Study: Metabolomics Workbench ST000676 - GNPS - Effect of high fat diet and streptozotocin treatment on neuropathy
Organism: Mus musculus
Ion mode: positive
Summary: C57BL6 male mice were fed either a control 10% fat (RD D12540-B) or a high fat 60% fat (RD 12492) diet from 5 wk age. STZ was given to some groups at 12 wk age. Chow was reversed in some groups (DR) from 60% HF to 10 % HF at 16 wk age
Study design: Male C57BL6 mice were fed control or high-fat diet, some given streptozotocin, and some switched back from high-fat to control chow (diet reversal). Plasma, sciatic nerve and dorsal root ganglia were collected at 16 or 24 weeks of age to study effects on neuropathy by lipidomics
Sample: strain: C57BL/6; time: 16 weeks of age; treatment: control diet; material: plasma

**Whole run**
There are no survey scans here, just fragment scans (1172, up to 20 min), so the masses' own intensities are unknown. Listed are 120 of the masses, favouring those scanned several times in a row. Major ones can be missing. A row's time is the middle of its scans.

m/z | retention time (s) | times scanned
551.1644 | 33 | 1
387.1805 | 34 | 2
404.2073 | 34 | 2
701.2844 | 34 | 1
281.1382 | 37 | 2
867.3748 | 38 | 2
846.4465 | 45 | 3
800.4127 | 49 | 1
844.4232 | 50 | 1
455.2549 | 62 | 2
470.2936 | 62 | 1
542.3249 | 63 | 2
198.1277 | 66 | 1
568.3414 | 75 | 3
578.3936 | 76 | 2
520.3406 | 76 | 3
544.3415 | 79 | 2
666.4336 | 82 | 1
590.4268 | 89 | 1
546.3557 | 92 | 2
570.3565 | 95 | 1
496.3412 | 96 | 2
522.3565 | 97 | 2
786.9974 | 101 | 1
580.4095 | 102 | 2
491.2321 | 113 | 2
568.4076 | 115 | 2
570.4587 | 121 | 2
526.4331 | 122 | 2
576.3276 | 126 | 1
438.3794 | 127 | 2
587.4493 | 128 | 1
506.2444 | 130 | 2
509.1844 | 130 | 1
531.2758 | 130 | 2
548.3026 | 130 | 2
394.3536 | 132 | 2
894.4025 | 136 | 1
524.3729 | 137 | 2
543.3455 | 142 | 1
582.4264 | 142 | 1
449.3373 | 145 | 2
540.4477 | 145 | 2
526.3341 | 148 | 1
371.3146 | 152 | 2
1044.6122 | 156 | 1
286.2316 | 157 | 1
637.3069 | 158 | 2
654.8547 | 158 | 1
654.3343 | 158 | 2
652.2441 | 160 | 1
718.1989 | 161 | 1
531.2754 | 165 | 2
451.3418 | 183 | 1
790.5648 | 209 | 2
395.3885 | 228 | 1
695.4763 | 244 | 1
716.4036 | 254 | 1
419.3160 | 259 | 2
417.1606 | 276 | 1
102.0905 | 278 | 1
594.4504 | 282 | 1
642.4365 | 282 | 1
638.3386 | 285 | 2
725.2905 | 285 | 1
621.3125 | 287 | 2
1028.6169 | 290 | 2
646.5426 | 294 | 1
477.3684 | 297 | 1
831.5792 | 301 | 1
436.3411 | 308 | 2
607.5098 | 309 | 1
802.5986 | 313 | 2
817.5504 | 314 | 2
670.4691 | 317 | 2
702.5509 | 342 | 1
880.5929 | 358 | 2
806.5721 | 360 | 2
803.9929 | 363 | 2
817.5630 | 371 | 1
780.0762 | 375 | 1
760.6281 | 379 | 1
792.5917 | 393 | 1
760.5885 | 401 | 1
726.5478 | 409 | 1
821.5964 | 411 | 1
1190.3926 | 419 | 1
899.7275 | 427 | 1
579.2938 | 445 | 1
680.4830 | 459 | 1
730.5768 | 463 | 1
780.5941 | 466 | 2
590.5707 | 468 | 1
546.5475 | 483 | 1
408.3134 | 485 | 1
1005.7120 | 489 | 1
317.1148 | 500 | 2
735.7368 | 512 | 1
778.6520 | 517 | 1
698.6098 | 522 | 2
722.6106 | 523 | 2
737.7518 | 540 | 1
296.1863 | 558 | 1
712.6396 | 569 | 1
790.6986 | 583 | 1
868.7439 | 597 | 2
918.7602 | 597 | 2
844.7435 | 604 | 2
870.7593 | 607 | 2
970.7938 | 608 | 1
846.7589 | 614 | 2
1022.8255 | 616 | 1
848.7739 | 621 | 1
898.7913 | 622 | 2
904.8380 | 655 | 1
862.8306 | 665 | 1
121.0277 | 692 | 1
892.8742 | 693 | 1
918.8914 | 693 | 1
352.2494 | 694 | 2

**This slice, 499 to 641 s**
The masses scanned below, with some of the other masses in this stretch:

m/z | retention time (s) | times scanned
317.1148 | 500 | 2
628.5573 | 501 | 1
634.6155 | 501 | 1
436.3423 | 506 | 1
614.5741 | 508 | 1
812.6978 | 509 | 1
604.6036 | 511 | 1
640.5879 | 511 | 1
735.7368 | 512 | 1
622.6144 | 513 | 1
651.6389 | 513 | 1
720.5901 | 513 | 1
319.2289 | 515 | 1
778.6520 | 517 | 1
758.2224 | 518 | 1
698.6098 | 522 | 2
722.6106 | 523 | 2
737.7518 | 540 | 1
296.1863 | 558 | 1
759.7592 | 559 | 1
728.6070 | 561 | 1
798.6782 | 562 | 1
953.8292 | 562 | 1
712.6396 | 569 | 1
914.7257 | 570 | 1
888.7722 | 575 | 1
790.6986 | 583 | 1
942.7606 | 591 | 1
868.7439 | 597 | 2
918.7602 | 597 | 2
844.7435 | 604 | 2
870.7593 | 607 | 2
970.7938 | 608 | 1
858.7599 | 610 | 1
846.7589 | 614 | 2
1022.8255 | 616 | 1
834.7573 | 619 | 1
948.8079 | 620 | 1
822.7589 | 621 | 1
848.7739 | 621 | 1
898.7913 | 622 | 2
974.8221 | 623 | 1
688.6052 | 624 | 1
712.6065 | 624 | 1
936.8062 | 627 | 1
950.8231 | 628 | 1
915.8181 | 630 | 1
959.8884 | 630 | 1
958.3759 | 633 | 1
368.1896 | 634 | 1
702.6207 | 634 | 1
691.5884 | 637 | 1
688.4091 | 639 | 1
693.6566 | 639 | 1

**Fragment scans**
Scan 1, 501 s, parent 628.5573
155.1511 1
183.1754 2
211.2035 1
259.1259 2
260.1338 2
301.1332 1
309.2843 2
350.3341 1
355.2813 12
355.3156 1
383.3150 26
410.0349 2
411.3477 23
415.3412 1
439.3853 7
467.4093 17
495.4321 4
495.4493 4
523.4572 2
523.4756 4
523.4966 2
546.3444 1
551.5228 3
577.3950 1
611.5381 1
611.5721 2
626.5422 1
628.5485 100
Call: Ion formula probably C37H74NO6+.
Assigned peaks: 183.1754 C12H23O+; 355.2813 C21H39O4+; 383.3150 C23H43O4+; 411.3477 C25H47O4+; 467.4093 C29H55O4+; 628.5485 C37H74NO6+ (precursor)

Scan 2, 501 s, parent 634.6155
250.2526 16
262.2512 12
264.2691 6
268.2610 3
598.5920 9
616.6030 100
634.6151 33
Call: Likely formula C41H79NO3 ([M+H]+, ion C41H80NO3+).
Assigned peaks: 250.2526 C17H32N+; 262.2512 C18H32N+; 264.2691 C18H34N+; 598.5920 C41H76NO+ (2 H2O lost); 616.6030 C41H78NO2+ (H2O lost); 634.6151 C41H80NO3+ (precursor)

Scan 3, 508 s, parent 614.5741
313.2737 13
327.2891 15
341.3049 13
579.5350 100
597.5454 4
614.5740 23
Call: Ion formula probably C37H76NO5+.
Assigned peaks: 313.2737 C19H37O3+; 327.2891 C20H39O3+; 341.3049 C21H41O3+; 579.5350 C37H71O4+ (H2O + NH3 lost); 597.5454 C37H73O5+ (NH3 lost); 614.5740 C37H76NO5+ (precursor)

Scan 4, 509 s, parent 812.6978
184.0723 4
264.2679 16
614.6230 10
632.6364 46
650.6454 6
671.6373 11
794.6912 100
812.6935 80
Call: Likely formula C48H93NO8 ([M+H]+, ion C48H94NO8+). Class: Sphingolipids.
Assigned peaks: 264.2679 C18H34N+; 614.6230 C42H80NO+; 632.6364 C42H82NO2+; 650.6454 C42H84NO3+; 671.6373 C45H83O3+; 794.6912 C48H92NO7+ (H2O lost); 812.6935 C48H94NO8+ (precursor)

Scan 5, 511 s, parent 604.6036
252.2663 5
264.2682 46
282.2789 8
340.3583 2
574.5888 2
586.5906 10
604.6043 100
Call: Ion formula C40H78NO2+; adduct and structure open. Class: Sphingolipids.
Assigned peaks: 252.2663 C17H34N+; 264.2682 C18H34N+; 282.2789 C18H36NO+; 340.3583 C22H46NO+; 574.5888 C39H76NO+ (CH2O lost); 586.5906 C40H76NO+ (H2O lost); 604.6043 C40H78NO2+ (precursor)

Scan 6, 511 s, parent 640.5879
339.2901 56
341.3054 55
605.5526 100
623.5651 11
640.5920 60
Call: DG 18:0_18:1, C39H74O5, [M+NH4]+; diacylglycerol by its class-specific fragments.
Assigned peaks: 339.2901 C21H39O3+; 341.3054 C21H41O3+; 605.5526 C39H73O4+ (H2O + NH3 lost); 640.5920 C39H78NO5+ (precursor)

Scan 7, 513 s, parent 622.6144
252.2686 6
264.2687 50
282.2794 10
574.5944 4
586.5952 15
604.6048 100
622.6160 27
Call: [M+H]+ of Cer 18:1;O2/22:0, C40H79NO3 (rule-based lipid annotation). Double-bond positions are not determined.
Assigned peaks: 252.2686 C17H34N+; 264.2687 C18H34N+; 282.2794 C18H36NO+; 574.5944 C39H76NO+ (CH4O2 lost); 586.5952 C40H76NO+ (2 H2O lost); 604.6048 C40H78NO2+ (H2O lost); 622.6160 C40H80NO3+ (precursor)

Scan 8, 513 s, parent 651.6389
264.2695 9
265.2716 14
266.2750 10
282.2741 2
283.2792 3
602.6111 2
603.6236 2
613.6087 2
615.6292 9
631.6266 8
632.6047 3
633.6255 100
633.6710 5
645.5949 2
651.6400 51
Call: Ranked ion formulas (unconfirmed): C41H83N2O3+, score 0.72. If right, neutral C41H82N2O3, [M+H]+. Assuming C41H83N2O3+: fragments: 633.6255 C41H81N2O2+, 264.2695 C18H34N+. Precursor loses H2O to 633.6255.

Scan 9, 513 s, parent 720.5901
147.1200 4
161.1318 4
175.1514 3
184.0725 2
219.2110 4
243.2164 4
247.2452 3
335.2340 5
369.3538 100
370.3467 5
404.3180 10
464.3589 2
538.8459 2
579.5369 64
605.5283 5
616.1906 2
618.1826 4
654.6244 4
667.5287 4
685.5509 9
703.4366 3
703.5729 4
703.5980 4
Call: Ion formula C47H78NO4+; adduct and structure open. Class: Steroids and steroid derivatives.
Assigned peaks: 335.2340 C24H31O+; 369.3538 C27H45+; 370.3467 C26H44N+; 404.3180 C25H42NO3+; 605.5283 C42H69O2+; 685.5509 C47H73O3+ (H2O + NH3 lost)

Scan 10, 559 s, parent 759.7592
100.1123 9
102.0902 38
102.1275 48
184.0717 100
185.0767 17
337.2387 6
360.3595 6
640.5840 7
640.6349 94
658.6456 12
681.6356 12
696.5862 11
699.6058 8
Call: By mass alone: 102.1275 C6H16N+, 100.1123 C6H14N+.

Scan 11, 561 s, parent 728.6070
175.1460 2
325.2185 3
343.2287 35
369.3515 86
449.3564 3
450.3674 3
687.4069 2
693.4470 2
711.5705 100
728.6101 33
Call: Ion formula probably C49H78NO3+. Class: Steroids and steroid derivatives.
Assigned peaks: 369.3515 C27H45+; 711.5705 C49H75O3+ (NH3 lost)

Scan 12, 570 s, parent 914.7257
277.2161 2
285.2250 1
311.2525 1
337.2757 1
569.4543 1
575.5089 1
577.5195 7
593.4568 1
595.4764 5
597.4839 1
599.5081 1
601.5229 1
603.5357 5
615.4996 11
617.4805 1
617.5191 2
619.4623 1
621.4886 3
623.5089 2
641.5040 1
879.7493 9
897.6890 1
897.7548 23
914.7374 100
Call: Ion formula probably C59H96NO6+.

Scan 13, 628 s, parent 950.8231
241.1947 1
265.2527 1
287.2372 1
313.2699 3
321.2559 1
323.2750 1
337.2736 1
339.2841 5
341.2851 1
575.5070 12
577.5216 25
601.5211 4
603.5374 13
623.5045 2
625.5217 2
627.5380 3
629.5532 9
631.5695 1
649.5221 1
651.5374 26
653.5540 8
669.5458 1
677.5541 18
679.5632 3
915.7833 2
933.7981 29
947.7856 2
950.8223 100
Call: Ion formula C61H108NO6+; adduct and structure open. Class: Glycerolipids.
Assigned peaks: 321.2559 C24H33+; 341.2851 C24H37O+; 601.5211 C39H69O4+; 603.5374 C39H71O4+; 623.5045 C41H67O4+; 625.5217 C41H69O4+; 627.5380 C41H71O4+; 629.5532 C41H73O4+; 651.5374 C43H71O4+; 653.5540 C43H73O4+; 677.5541 C45H73O4+; 679.5632 C45H75O4+; 915.7833 C61H103O5+ (H2O + NH3 lost); 950.8223 C61H108NO6+ (precursor)

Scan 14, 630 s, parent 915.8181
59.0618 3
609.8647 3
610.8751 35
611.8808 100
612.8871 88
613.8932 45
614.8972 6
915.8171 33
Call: Ion formula probably C57H107N2O6+. This ion alone may not settle the call. Some main peaks are unassigned, so the spectrum may be mixed.

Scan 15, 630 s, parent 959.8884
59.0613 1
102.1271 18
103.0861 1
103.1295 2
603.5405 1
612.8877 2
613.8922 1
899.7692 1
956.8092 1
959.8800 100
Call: By mass alone: 103.0861 C4H11N2O+, 102.1271 C6H16N+, 59.0613 C2H7N2+.

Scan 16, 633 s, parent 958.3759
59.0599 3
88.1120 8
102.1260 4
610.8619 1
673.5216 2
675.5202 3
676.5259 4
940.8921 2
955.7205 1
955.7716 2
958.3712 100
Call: By mass alone: 88.1120 C5H14N+, 59.0599 C2H7N2+.

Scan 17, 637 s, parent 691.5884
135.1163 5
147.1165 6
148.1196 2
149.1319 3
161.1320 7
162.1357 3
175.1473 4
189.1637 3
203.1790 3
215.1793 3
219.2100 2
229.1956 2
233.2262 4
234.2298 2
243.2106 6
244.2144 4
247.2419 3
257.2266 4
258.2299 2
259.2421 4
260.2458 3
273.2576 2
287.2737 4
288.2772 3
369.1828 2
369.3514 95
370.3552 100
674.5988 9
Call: By mass alone: 161.1320 C12H17+, 147.1165 C11H15+.

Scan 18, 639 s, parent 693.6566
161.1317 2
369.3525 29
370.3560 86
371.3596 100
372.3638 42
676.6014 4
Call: Ion formula probably C48H85O2+.

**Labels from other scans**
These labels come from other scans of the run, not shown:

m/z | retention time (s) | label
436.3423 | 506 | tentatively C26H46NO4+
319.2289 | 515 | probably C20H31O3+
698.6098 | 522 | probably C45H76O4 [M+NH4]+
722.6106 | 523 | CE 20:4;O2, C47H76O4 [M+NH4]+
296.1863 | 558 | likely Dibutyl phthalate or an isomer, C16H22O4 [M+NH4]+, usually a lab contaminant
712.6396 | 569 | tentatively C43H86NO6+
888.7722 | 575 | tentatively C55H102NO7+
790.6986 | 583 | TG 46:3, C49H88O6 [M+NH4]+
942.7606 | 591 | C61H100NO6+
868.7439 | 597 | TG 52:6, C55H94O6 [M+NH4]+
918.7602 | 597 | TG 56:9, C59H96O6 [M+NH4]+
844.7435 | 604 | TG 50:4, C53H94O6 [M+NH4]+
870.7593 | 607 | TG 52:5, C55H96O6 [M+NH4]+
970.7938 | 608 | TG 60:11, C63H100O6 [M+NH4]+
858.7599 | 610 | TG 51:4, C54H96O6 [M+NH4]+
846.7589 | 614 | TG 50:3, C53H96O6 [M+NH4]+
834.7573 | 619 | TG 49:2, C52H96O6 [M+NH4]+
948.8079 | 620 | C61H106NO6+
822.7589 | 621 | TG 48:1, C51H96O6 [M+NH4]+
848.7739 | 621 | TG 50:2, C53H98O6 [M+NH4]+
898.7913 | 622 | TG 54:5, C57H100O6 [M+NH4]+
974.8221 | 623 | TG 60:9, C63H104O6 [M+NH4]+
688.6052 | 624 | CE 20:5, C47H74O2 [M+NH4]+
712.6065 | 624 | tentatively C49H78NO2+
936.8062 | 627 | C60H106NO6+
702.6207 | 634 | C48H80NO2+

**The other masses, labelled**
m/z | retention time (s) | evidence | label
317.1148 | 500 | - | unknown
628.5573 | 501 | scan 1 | tentatively C37H74NO6+
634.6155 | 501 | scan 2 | probably C41H79NO3 [M+H]+
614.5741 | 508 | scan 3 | tentatively C37H76NO5+
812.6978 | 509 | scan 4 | probably C48H93NO8 [M+H]+
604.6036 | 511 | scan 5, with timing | probably [M+H-H2O]+ of the molecule that gives 622.6144 (Cer 18:1;O2/22:0)
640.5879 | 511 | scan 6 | DG 18:0_18:1, C39H74O5 [M+NH4]+
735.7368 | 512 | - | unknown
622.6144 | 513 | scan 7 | Cer 18:1;O2/22:0, C40H79NO3 [M+H]+
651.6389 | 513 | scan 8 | unknown
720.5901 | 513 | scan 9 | C47H78NO4+
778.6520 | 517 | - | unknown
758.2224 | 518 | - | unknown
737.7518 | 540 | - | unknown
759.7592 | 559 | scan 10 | unknown
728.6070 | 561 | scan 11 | tentatively C49H78NO3+
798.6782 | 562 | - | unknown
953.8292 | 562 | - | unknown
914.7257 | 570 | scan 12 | tentatively C59H96NO6+
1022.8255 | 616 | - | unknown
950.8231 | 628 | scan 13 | C61H108NO6+
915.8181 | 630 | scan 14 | tentatively C57H107N2O6+ (the spectrum may be mixed)
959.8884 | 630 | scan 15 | unknown
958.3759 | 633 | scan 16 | unknown
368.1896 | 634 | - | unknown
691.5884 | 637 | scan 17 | unknown
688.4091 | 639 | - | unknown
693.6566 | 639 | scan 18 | tentatively C48H85O2+

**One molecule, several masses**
- At 513 s, 2 masses probably come from one molecule, Cer 18:1;O2/22:0 (C40H79NO3): 622.6144 [M+H]+ and 604.6036 [M+H-H2O]+.